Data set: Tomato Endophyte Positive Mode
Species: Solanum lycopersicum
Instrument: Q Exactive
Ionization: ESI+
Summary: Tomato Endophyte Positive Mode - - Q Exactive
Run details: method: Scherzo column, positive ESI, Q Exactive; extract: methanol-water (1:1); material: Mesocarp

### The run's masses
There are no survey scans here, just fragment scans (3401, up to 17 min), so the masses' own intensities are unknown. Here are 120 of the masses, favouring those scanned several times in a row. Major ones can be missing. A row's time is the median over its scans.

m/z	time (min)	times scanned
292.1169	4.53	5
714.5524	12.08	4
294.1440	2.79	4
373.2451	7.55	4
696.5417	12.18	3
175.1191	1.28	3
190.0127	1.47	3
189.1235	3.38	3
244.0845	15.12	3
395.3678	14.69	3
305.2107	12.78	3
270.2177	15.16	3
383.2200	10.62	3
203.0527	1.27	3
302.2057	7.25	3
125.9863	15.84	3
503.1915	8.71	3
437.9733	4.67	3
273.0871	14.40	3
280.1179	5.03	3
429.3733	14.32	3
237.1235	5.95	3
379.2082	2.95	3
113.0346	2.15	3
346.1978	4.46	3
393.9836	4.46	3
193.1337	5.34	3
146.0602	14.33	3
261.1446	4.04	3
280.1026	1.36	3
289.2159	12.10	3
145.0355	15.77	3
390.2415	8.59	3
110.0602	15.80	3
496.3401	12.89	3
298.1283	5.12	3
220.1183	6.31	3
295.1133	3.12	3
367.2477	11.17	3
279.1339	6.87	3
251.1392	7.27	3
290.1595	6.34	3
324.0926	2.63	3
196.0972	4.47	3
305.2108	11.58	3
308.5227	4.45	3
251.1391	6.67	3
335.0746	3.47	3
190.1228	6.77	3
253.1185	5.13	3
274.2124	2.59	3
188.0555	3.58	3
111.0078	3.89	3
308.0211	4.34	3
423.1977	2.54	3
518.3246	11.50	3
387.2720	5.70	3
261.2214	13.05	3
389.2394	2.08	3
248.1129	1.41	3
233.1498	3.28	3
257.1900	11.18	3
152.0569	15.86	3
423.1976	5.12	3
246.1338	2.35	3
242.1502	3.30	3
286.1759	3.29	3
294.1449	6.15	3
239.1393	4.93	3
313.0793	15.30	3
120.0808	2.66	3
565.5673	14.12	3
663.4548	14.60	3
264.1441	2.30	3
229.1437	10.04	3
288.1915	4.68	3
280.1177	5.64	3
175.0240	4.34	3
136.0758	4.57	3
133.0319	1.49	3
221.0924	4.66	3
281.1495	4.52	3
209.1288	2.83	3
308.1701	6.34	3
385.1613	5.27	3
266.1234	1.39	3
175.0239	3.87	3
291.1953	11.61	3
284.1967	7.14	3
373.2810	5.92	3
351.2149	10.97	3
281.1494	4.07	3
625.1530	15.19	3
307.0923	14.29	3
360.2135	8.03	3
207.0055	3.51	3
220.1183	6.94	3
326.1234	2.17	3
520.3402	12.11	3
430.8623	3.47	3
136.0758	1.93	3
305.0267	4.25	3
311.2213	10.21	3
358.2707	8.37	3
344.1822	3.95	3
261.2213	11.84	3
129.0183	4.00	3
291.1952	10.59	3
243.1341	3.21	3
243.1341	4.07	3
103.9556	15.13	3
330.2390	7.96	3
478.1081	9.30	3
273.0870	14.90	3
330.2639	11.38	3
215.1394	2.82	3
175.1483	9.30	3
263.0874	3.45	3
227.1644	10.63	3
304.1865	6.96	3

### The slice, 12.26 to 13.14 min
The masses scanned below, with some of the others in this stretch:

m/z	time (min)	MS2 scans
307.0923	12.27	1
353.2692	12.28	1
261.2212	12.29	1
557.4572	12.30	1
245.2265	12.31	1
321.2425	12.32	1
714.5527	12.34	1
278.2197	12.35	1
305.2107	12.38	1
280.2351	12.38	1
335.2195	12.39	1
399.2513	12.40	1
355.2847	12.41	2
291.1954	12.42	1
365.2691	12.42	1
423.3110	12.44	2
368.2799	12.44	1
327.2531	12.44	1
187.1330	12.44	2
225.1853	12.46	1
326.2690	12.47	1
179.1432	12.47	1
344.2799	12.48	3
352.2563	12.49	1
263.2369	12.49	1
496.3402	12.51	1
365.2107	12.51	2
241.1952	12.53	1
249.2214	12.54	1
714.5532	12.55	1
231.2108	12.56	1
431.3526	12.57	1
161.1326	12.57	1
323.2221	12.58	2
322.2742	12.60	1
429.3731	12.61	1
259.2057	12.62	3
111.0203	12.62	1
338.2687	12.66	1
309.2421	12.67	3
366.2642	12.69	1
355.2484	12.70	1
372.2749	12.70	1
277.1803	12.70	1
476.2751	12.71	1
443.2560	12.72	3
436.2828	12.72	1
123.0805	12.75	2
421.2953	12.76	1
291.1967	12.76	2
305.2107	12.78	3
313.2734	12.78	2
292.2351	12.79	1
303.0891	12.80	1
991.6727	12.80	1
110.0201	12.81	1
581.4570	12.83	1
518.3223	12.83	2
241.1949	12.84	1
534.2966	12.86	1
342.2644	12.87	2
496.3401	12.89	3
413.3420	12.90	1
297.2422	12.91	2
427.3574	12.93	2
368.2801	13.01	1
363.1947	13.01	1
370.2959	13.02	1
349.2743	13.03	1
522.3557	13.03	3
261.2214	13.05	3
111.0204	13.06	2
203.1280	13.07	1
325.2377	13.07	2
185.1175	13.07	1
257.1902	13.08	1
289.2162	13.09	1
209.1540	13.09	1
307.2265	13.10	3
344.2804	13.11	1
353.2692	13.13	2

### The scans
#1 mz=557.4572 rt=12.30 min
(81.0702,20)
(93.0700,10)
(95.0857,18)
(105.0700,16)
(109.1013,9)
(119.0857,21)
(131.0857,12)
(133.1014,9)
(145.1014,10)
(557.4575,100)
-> Best ion formula, uncertain: C36H61O4+.
Annotated peaks: 81.0702 C6H9+; 93.0700 C7H9+; 95.0857 C7H11+; 105.0700 C8H9+; 109.1013 C8H13+; 119.0857 C9H11+; 131.0857 C10H11+; 133.1014 C10H13+; 145.1014 C11H13+; 557.4575 precursor

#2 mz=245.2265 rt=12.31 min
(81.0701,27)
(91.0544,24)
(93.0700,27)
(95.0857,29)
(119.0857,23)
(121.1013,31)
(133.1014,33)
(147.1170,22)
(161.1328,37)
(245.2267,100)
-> Ion formula C18H29+; adduct and structure open.
Annotated peaks: 81.0701 C6H9+; 91.0544 C7H7+; 93.0700 C7H9+; 95.0857 C7H11+; 119.0857 C9H11+; 121.1013 C9H13+; 133.1014 C10H13+; 147.1170 C11H15+ loss of C7H14; 161.1328 C12H17+ loss of C6H12; 245.2267 precursor

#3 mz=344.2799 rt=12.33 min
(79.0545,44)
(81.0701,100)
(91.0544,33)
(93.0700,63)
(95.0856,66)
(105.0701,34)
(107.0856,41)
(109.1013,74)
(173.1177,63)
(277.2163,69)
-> C19H38NO4+; most likely C19H34O4 as [M+NH4]+. No structure assigned. Class: Fatty Acyls.
Annotated peaks: 79.0545 C6H7+; 81.0701 C6H9+; 91.0544 C7H7+; 93.0700 C7H9+; 95.0856 C7H11+; 105.0701 C8H9+; 107.0856 C8H11+; 109.1013 C8H13+; 173.1177 C9H17O3+; 277.2163 C18H29O2+

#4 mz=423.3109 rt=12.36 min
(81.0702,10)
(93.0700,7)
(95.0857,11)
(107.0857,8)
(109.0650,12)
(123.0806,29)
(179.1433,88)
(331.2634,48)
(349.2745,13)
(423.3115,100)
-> Ion formula C25H43O5+; adduct and structure open.
Annotated peaks: 81.0702 C6H9+; 93.0700 C7H9+; 95.0857 C7H11+; 107.0857 C8H11+; 109.0650 C7H9O+; 123.0806 C8H11O+; 179.1433 C12H19O+; 331.2634 C22H35O2+ loss of C3H8O3; 349.2745 C22H37O3+ loss of C3H6O2; 423.3115 precursor

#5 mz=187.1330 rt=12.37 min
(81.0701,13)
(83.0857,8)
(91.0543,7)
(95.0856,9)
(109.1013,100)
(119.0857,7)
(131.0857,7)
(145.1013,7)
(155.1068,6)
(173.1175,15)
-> C10H19O3+; most likely C10H18O3 as [M+H]+. No structure assigned. Class: Fatty Acyls.
Candidates for C10H18O3 [M+H]+, with the chance of each: 0.29 Methyl 9-oxononanoate, COC(=O)CCCCCCCC=O; 0.71 something else
Annotated peaks: 81.0701 C6H9+; 83.0857 C6H11+; 91.0543 C7H7+; 95.0856 C7H11+ loss of C3H8O3; 109.1013 C8H13+ loss of C2H6O3; 119.0857 C9H11+; 155.1068 C9H15O2+ loss of CH4O; 173.1175 C9H17O3+ loss of CH2

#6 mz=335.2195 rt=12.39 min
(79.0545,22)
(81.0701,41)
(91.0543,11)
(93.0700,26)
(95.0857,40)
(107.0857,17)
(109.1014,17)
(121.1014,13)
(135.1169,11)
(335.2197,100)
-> C18H32NaO4+; most likely C18H32O4 as [M+Na]+. No structure assigned.
Annotated peaks: 79.0545 C6H7+; 81.0701 C6H9+; 91.0543 C7H7+; 93.0700 C7H9+; 95.0857 C7H11+; 107.0857 C8H11+; 109.1014 C8H13+; 121.1014 C9H13+; 135.1169 C10H15+; 335.2197 precursor

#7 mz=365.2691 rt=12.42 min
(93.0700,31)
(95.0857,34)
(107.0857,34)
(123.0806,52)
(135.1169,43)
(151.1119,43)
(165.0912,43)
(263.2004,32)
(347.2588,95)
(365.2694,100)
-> Ion formula C22H37O4+; adduct and structure open. Class: Fatty Acyls.
Annotated peaks: 93.0700 C7H9+; 95.0857 C7H11+; 107.0857 C8H11+; 123.0806 C8H11O+; 135.1169 C10H15+; 151.1119 C10H15O+; 165.0912 C10H13O2+; 263.2004 C17H27O2+; 347.2588 C22H35O3+ loss of H2O; 365.2694 precursor

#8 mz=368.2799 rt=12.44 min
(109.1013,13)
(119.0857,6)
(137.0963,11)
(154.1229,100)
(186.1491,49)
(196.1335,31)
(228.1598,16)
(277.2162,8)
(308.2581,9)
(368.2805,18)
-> Ion formula C21H38NO4+; adduct and structure open.
Annotated peaks: 109.1013 C8H13+; 119.0857 C9H11+; 137.0963 C9H13O+; 154.1229 C9H16NO+; 186.1491 C10H20NO2+; 196.1335 C11H18NO2+; 228.1598 C12H22NO3+; 277.2162 C18H29O2+ loss of C3H9NO2; 308.2581 C19H34NO2+ loss of C2H4O2; 368.2805 precursor

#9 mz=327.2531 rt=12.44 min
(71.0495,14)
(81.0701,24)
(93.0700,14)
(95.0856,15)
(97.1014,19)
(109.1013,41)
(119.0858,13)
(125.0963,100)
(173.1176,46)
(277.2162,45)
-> Appears at about the same time as scan 3, and the two masses fit one molecule, C19H34O4, as [M+NH4]+ there and [M+H]+ here. A weak lead: FA 18:2;O2 methyl ester, C19H34O4, [M+H]+.
Annotated peaks: 71.0495 C4H7O+; 81.0701 C6H9+; 93.0700 C7H9+; 95.0856 C7H11+; 97.1014 C7H13+; 109.1013 C8H13+; 119.0858 C9H11+; 125.0963 C8H13O+; 173.1176 C9H17O3+; 277.2162 C18H29O2+

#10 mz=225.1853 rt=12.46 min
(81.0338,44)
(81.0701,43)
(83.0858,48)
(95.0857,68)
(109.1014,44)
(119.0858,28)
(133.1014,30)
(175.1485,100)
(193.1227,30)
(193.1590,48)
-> Ion formula C14H25O2+; adduct and structure open. Class: Fatty Acyls.
Annotated peaks: 81.0338 C5H5O+; 81.0701 C6H9+; 83.0858 C6H11+; 95.0857 C7H11+; 109.1014 C8H13+; 119.0858 C9H11+; 175.1485 C13H19+; 193.1590 C13H21O+ loss of CH4O

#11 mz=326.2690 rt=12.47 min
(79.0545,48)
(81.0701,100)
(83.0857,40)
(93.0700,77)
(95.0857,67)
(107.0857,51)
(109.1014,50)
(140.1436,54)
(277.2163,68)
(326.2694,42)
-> Ion formula C19H36NO3+; adduct and structure open.
Annotated peaks: 79.0545 C6H7+; 81.0701 C6H9+; 83.0857 C6H11+; 93.0700 C7H9+; 95.0857 C7H11+; 107.0857 C8H11+; 109.1014 C8H13+; 277.2163 C18H29O2+; 326.2694 precursor

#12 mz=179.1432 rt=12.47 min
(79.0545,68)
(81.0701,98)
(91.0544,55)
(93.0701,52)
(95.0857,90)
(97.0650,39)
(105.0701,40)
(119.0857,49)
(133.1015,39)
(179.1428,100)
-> Ion formula C12H19O+; adduct and structure open.
Annotated peaks: 79.0545 C6H7+; 81.0701 C6H9+ loss of C6H10O; 91.0544 C7H7+ loss of C5H12O; 93.0701 C7H9+ loss of C5H10O; 95.0857 C7H11+ loss of C5H8O; 97.0650 C6H9O+ loss of C6H10; 105.0701 C8H9+ loss of C4H10O; 119.0857 C9H11+ loss of C3H8O; 133.1015 C10H13+ loss of C2H6O; 179.1428 precursor

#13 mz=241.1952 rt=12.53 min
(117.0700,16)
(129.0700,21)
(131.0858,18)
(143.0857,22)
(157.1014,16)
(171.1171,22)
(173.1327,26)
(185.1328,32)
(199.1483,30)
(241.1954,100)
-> Ion formula C18H25+; adduct and structure open.
Annotated peaks: 117.0700 C9H9+; 129.0700 C10H9+; 131.0858 C10H11+; 143.0857 C11H11+ loss of C7H14; 157.1014 C12H13+ loss of C6H12; 171.1171 C13H15+ loss of C5H10; 173.1327 C13H17+ loss of C5H8; 185.1328 C14H17+ loss of C4H8; 199.1483 C15H19+ loss of C3H6; 241.1954 precursor

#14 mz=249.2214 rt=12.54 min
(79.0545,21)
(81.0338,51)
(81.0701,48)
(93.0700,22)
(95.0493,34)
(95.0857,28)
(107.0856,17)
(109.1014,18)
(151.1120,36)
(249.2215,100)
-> Ion formula C17H29O+; adduct and structure open.
Annotated peaks: 79.0545 C6H7+; 81.0338 C5H5O+; 81.0701 C6H9+; 93.0700 C7H9+; 95.0493 C6H7O+; 95.0857 C7H11+; 107.0856 C8H11+; 109.1014 C8H13+; 151.1120 C10H15O+ loss of C7H14; 249.2215 precursor

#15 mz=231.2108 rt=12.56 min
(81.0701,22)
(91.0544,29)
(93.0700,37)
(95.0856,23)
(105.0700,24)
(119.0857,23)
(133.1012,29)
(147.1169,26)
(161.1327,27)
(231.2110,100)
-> Ion formula C17H27+; adduct and structure open.
Annotated peaks: 81.0701 C6H9+; 91.0544 C7H7+; 93.0700 C7H9+; 95.0856 C7H11+; 105.0700 C8H9+; 119.0857 C9H11+; 133.1012 C10H13+ loss of C7H14; 147.1169 C11H15+ loss of C6H12; 161.1327 C12H17+ loss of C5H10; 231.2110 precursor

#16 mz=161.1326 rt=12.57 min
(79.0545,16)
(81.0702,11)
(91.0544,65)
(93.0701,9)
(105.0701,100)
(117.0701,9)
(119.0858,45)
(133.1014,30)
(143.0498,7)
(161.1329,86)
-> Ion formula C12H17+; adduct and structure open.
Annotated peaks: 79.0545 C6H7+ loss of C6H10; 81.0702 C6H9+ loss of C6H8; 91.0544 C7H7+ loss of C5H10; 93.0701 C7H9+ loss of C5H8; 105.0701 C8H9+ loss of C4H8; 117.0701 C9H9+ loss of C3H8; 119.0858 C9H11+ loss of C3H6; 133.1014 C10H13+ loss of C2H4; 161.1329 precursor

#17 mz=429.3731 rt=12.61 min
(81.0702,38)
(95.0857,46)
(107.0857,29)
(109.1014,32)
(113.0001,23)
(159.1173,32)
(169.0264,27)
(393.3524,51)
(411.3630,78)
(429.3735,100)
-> C29H49O2+; most likely C29H48O2 as [M+H]+. No structure assigned. Class: Steroids and steroid derivatives.
Candidates for C29H48O2 [M+H]+, with the chance of each: 0.12 6alpha-hydroxystigmast-4-en-3-one, CCC(CCC(C)C1CCC2C3CC(O)C4=CC(=O)CCC4(C)C3CCC12C)C(C)C; 0.08 CCC(CCC(C)C1CCC2C3C(=O)C=C4CC(O)CCC4(C)C3CCC12C)C(C)C; 0.80 something else
Annotated peaks: 81.0702 C6H9+; 95.0857 C7H11+; 107.0857 C8H11+; 109.1014 C8H13+; 159.1173 C12H15+; 393.3524 C29H45+ loss of 2 H2O; 411.3630 C29H47O+ loss of H2O; 429.3735 precursor

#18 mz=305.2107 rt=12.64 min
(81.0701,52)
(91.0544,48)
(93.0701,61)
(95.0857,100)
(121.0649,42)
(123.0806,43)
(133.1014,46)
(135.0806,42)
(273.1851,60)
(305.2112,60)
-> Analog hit: FA 18:3;O2 | [M+H-H2O]+ | delta +12.0000 | +C. That gives C19H29O3+. The formula is firmer than the structure.
Annotated peaks: 81.0701 C6H9+; 91.0544 C7H7+; 93.0701 C7H9+; 95.0857 C7H11+; 121.0649 C8H9O+; 123.0806 C8H11O+; 133.1014 C10H13+; 135.0806 C9H11O+; 305.2112 precursor

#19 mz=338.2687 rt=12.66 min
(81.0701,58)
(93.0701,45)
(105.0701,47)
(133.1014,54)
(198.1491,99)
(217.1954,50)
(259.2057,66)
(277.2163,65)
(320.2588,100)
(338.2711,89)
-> Ion formula C20H36NO3+; adduct and structure open.
Annotated peaks: 81.0701 C6H9+; 93.0701 C7H9+; 105.0701 C8H9+; 133.1014 C10H13+; 198.1491 C11H20NO2+; 217.1954 C16H25+; 259.2057 C18H27O+; 277.2163 C18H29O2+ loss of C2H7NO; 320.2588 C20H34NO2+ loss of H2O; 338.2711 precursor

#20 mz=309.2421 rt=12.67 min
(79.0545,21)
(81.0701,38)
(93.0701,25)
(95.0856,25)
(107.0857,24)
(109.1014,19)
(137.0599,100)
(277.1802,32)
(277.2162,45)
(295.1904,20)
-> Ion formula C19H33O3+; adduct and structure open.
Annotated peaks: 79.0545 C6H7+; 81.0701 C6H9+; 93.0701 C7H9+; 95.0856 C7H11+; 107.0857 C8H11+; 109.1014 C8H13+; 137.0599 C8H9O2+; 277.2162 C18H29O2+ loss of CH4O

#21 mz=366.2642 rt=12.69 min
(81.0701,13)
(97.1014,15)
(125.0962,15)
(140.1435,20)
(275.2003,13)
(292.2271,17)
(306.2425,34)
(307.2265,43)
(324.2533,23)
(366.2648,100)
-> Ion formula C21H36NO4+; adduct and structure open.
Annotated peaks: 81.0701 C6H9+; 97.1014 C7H13+; 125.0962 C8H13O+; 140.1435 C9H18N+; 275.2003 C18H27O2+ loss of C3H9NO2; 292.2271 C18H30NO2+ loss of C3H6O2; 306.2425 C19H32NO2+ loss of C2H4O2; 307.2265 C19H31O3+ loss of C2H5NO; 324.2533 C19H34NO3+ loss of C2H2O; 366.2648 precursor

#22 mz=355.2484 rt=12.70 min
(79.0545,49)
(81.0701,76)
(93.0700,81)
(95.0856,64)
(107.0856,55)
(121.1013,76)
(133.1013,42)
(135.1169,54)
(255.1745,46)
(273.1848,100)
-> C20H35O5+; most likely C20H34O5 as [M+H]+. No structure assigned.
Annotated peaks: 79.0545 C6H7+; 81.0701 C6H9+; 93.0700 C7H9+; 95.0856 C7H11+; 107.0856 C8H11+; 121.1013 C9H13+; 133.1013 C10H13+; 135.1169 C10H15+; 255.1745 C18H23O+; 273.1848 C18H25O2+

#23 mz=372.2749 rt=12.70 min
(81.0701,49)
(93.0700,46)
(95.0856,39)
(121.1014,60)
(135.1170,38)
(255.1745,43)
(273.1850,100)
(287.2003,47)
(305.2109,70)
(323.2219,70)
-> Comes out with scan 22, and together they fit one molecule, C20H34O5, as [M+H]+ there and [M+NH4]+ here. So this ion is probably C20H38NO5+.
Annotated peaks: 81.0701 C6H9+; 93.0700 C7H9+; 95.0856 C7H11+; 121.1014 C9H13+; 135.1170 C10H15+; 255.1745 C18H23O+; 273.1850 C18H25O2+; 287.2003 C19H27O2+; 305.2109 C19H29O3+; 323.2219 C19H31O4+

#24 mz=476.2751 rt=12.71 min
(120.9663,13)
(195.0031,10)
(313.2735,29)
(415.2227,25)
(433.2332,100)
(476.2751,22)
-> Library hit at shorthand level: LPE 16:0 | C21H44NO7P | [M+Na]+. The spectrum gives chain length, not branching or attachment site. Compound class: lysophosphatidylethanolamine.
Annotated peaks: 195.0031 C3H9NaO6P+; 313.2735 C19H37O3+; 415.2227 C19H37NaO6P+ loss of C2H7NO; 433.2332 C19H39NaO7P+ loss of C2H5N; 476.2751 precursor

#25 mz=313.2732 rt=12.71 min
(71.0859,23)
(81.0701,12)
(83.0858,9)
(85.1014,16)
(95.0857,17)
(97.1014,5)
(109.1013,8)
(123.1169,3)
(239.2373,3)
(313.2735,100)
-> Ion formula C19H37O3+; adduct and structure open. Class: Glycerolipids.
Annotated peaks: 71.0859 C5H11+; 81.0701 C6H9+; 83.0858 C6H11+; 85.1014 C6H13+; 95.0857 C7H11+; 97.1014 C7H13+; 109.1013 C8H13+; 123.1169 C9H15+; 239.2373 C16H31O+ loss of C3H6O2; 313.2735 precursor

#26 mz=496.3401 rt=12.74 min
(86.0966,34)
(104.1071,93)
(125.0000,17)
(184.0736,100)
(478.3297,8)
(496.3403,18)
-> Fragments are those of a lysophosphatidylcholine. Mass fits LPC 16:0, C24H50NO7P, as [M+H]+.
Annotated peaks: 86.0966 C5H12N+; 104.1071 C5H14NO+; 125.0000 C2H6O4P+; 184.0736 C5H15NO4P+; 478.3297 C24H49NO6P+ loss of H2O; 496.3403 precursor

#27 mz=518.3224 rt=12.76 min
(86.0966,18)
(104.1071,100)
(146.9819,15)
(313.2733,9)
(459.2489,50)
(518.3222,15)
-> Appears at about the same time as scan 26, and together they fit one molecule, C24H50NO7P, as [M+H]+ there and [M+Na]+ here. [M+Na]+ of LPC 16:0, C24H50NO7P; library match, given at the level the spectrum supports. Branching and the place of the chain on the backbone are not determined. (lysophosphatidylcholine).
Annotated peaks: 86.0966 C5H12N+; 104.1071 C5H14NO+; 146.9819 C2H5NaO4P+; 313.2733 C19H37O3+; 459.2489 C21H41NaO7P+ loss of C3H9N; 518.3222 precursor

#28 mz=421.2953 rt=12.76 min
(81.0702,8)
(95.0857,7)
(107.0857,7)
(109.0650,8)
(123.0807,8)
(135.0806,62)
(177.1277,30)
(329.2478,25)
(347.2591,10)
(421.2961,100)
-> Ion formula C25H41O5+; adduct and structure open.
Annotated peaks: 81.0702 C6H9+; 95.0857 C7H11+; 107.0857 C8H11+; 109.0650 C7H9O+; 123.0807 C8H11O+; 135.0806 C9H11O+; 177.1277 C12H17O+; 329.2478 C22H33O2+ loss of C3H8O3; 347.2591 C22H35O3+ loss of C3H6O2; 421.2961 precursor

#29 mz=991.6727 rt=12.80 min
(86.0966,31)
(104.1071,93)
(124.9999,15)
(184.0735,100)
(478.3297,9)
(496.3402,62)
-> Ion formula C48H101N2O14P2+; adduct and structure open. Class: Glycerophospholipids.
Annotated peaks: 86.0966 C5H12N+; 104.1071 C5H14NO+; 124.9999 C2H6O4P+; 184.0735 C5H15NO4P+; 478.3297 C24H49NO6P+; 496.3402 C24H51NO7P+

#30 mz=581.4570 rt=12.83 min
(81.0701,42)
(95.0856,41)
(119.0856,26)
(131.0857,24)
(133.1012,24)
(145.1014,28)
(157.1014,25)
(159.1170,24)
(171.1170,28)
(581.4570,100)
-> Ion formula C38H61O4+; adduct and structure open.
Annotated peaks: 81.0701 C6H9+; 95.0856 C7H11+; 119.0856 C9H11+; 131.0857 C10H11+; 133.1012 C10H13+; 145.1014 C11H13+; 157.1014 C12H13+; 159.1170 C12H15+; 171.1170 C13H15+; 581.4570 precursor

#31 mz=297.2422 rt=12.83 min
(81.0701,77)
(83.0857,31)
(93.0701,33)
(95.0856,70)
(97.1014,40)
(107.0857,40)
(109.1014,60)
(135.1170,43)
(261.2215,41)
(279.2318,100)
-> Ion formula C18H33O3+; adduct and structure open.
Annotated peaks: 81.0701 C6H9+; 83.0857 C6H11+; 93.0701 C7H9+; 95.0856 C7H11+; 97.1014 C7H13+; 107.0857 C8H11+; 109.1014 C8H13+; 135.1170 C10H15+; 261.2215 C18H29O+ loss of 2 H2O; 279.2318 C18H31O2+ loss of H2O

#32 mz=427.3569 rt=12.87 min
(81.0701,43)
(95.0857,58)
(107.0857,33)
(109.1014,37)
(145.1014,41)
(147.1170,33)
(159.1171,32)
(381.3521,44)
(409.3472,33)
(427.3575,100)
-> Ion formula C29H47O2+; adduct and structure open.
Annotated peaks: 81.0701 C6H9+; 95.0857 C7H11+; 107.0857 C8H11+; 109.1014 C8H13+; 145.1014 C11H13+; 147.1170 C11H15+; 159.1171 C12H15+; 381.3521 C28H45+ loss of CH2O2; 409.3472 C29H45O+ loss of H2O; 427.3575 precursor

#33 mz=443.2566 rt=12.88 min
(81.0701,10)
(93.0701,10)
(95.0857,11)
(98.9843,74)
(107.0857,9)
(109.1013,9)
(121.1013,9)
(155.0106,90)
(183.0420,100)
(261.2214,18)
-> Ion formula C23H40O6P+; adduct and structure open. Another ion of the same compound would help confirm this.
Annotated peaks: 81.0701 C6H9+; 93.0701 C7H9+; 95.0857 C7H11+; 98.9843 H4O4P+; 107.0857 C8H11+; 109.1013 C8H13+; 121.1013 C9H13+; 155.0106 C3H8O5P+; 183.0420 C5H12O5P+; 261.2214 C18H29O+

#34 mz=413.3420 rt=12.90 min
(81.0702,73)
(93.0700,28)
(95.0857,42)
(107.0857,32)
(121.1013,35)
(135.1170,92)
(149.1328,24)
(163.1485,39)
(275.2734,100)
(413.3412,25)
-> Ion formula C28H45O2+; adduct and structure open.
Annotated peaks: 81.0702 C6H9+; 93.0700 C7H9+; 95.0857 C7H11+; 107.0857 C8H11+; 121.1013 C9H13+; 135.1170 C10H15+; 149.1328 C11H17+; 163.1485 C12H19+; 275.2734 C20H35+; 413.3412 precursor

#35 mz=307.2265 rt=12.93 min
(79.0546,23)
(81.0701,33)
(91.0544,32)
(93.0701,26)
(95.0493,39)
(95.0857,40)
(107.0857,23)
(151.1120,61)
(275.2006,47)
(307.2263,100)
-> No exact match. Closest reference: FA 18:3;O2 ([M+H-H2O]+ 293.2111), shifted by +14.0157 (+CH2). Ion formula C19H31O3+. Suggests one more CH2 (methylated form or homolog). The formula is firmer than the structure.
Annotated peaks: 79.0546 C6H7+; 81.0701 C6H9+; 91.0544 C7H7+; 93.0701 C7H9+; 95.0493 C6H7O+; 95.0857 C7H11+; 107.0857 C8H11+; 151.1120 C10H15O+; 275.2006 C18H27O2+ loss of CH4O; 307.2263 precursor

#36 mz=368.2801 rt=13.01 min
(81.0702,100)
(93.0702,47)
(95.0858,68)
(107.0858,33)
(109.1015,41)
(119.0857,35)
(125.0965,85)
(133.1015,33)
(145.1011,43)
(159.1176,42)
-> Ion formula C21H38NO4+; adduct and structure open.
Annotated peaks: 81.0702 C6H9+; 93.0702 C7H9+; 95.0858 C7H11+; 107.0858 C8H11+; 109.1015 C8H13+; 119.0857 C9H11+; 125.0965 C8H13O+; 133.1015 C10H13+; 145.1011 C11H13+; 159.1176 C12H15+

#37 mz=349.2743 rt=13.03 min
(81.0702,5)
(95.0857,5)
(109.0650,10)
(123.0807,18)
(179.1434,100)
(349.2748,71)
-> Ion formula C22H37O3+; adduct and structure open. Class: Fatty Acyls.
Annotated peaks: 81.0702 C6H9+; 95.0857 C7H11+; 109.0650 C7H9O+; 123.0807 C8H11O+; 179.1434 C12H19O+; 349.2748 precursor

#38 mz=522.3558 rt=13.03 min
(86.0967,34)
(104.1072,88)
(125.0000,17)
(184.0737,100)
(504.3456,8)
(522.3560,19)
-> lysophosphatidylcholine; LPC 18:1; C26H52NO7P; [M+H]+.
Annotated peaks: 86.0967 C5H12N+; 104.1072 C5H14NO+; 125.0000 C2H6O4P+; 184.0737 C5H15NO4P+; 504.3456 C26H51NO6P+ loss of H2O; 522.3560 precursor

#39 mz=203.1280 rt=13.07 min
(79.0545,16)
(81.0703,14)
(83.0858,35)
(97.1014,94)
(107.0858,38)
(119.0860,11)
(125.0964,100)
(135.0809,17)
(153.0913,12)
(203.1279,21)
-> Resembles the [M+H]+ spectrum of Azelaic acid (O=C(O)CCCCCCCC(=O)O, m/z 189.1121); the precursor differs by +CH2. Likely C10H18O4, observed as [M+H]+. Treat the relationship as a lead only.
Annotated peaks: 79.0545 C6H7+; 81.0703 C6H9+; 83.0858 C6H11+; 97.1014 C7H13+; 107.0858 C8H11+; 125.0964 C8H13O+ loss of C2H6O3; 135.0809 C9H11O+; 153.0913 C9H13O2+; 203.1279 precursor

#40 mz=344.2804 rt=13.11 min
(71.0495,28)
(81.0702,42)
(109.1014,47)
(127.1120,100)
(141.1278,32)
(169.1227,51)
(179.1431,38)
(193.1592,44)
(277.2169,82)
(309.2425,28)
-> C19H38NO4+; most likely C19H34O4 as [M+NH4]+. No structure assigned.
Annotated peaks: 71.0495 C4H7O+; 81.0702 C6H9+; 109.1014 C8H13+; 127.1120 C8H15O+; 141.1278 C9H17O+; 169.1227 C10H17O2+; 179.1431 C12H19O+; 277.2169 C18H29O2+; 309.2425 C19H33O3+ loss of H2O + NH3

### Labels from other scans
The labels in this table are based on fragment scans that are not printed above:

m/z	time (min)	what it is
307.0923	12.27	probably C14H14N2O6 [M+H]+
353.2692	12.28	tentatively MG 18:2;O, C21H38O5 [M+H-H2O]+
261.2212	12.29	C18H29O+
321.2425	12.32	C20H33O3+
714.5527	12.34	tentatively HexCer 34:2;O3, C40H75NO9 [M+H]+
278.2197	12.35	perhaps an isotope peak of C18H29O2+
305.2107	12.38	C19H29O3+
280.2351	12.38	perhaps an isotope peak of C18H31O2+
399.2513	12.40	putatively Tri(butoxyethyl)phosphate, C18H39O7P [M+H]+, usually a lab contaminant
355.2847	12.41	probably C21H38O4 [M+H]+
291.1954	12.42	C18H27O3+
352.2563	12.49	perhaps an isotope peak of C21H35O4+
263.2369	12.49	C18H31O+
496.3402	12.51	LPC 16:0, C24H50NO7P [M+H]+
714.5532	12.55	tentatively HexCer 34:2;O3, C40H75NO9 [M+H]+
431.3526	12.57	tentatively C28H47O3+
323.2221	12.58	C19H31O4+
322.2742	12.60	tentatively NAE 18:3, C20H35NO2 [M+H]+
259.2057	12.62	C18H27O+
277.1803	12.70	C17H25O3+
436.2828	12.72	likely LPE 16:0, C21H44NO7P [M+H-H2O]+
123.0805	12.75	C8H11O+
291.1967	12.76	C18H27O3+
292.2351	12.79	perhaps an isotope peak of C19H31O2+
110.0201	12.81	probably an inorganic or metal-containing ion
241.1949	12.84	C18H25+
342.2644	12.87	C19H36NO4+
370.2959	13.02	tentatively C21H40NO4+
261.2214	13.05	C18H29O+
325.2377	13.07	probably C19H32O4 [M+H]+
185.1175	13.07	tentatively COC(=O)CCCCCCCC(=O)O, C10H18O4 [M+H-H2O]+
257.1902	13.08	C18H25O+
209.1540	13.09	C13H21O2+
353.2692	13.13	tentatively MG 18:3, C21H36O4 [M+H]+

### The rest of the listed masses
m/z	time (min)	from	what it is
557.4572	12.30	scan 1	tentatively C36H61O4+
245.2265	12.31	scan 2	C18H29+
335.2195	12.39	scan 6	probably C18H32O4 [M+Na]+
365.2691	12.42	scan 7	C22H37O4+
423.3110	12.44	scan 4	C25H43O5+
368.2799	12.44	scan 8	C21H38NO4+
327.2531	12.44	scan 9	tentatively FA 18:2;O2 methyl ester, C19H34O4 [M+H]+
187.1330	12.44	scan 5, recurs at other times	probably C10H18O3 [M+H]+ (perhaps background, or a peak's tail)
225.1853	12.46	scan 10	C14H25O2+
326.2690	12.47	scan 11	C19H36NO3+
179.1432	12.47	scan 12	C12H19O+
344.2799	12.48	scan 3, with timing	probably [M+NH4]+ of the molecule that gives 327.2531 (tentatively FA 18:2;O2 methyl ester)
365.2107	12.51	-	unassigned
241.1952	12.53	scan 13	C18H25+
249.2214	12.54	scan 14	C17H29O+
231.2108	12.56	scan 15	C17H27+
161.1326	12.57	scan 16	C12H17+
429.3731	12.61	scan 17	probably C29H48O2 [M+H]+
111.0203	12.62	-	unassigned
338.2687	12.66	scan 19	C20H36NO3+
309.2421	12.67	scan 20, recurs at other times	C19H33O3+ (perhaps background, or a peak's tail)
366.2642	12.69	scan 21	C21H36NO4+
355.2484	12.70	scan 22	probably C20H34O5 [M+H]+
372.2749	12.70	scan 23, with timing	probably [M+NH4]+ of the molecule that gives 355.2484 (C20H34O5)
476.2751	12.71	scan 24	putatively LPE 16:0, C21H44NO7P [M+Na]+
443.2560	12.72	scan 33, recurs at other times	probably C23H40O6P+ (perhaps background, or a peak's tail)
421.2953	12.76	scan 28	C25H41O5+
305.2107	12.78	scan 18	C19H29O3+
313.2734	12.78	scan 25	C19H37O3+
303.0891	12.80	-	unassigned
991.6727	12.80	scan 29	C48H101N2O14P2+
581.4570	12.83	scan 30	C38H61O4+
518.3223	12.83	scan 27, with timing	probably [M+Na]+ of the molecule that gives 496.3401 (LPC 16:0)
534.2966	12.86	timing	probably [M+K]+ of the molecule that gives 496.3401 (LPC 16:0)
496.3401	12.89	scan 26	LPC 16:0, C24H50NO7P [M+H]+
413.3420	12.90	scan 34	C28H45O2+
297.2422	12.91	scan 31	C18H33O3+
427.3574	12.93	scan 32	C29H47O2+
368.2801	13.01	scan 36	C21H38NO4+
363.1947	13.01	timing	probably [M+K]+ of the molecule that gives 325.2377 (C19H32O4)
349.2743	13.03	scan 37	C22H37O3+
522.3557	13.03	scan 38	LPC 18:1, C26H52NO7P [M+H]+
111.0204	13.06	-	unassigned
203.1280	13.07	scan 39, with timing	probably [M+H]+ of the molecule that gives 185.1175 (tentatively COC(=O)CCCCCCCC(=O)O)
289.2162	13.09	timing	probably [M+H-2H2O]+ of the molecule that gives 325.2377 (C19H32O4)
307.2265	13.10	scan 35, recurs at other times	C19H31O3+ (perhaps background, or a peak's tail)
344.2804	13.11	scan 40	probably C19H34O4 [M+NH4]+

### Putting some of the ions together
- At 12.44 min, 2 masses probably come from one molecule, tentatively FA 18:2;O2 methyl ester (C19H34O4): 327.2531 [M+H]+ and 344.2799 [M+NH4]+.
- At 12.70 min, 2 masses probably come from one molecule, C20H34O5: 355.2484 [M+H]+ and 372.2749 [M+NH4]+.
- At 12.89 min, 3 masses probably come from one molecule, LPC 16:0 (C24H50NO7P): 496.3401 [M+H]+, 518.3223 [M+Na]+ and 534.2966 [M+K]+.
- At 13.07 min, 3 masses probably come from one molecule, C19H32O4: 325.2377 [M+H]+, 363.1947 [M+K]+ and 289.2162 [M+H-2H2O]+.
- At 13.07 min, 2 masses probably come from one molecule, tentatively COC(=O)CCCCCCCC(=O)O (C10H18O4): 185.1175 [M+H-H2O]+ and 203.1280 [M+H]+.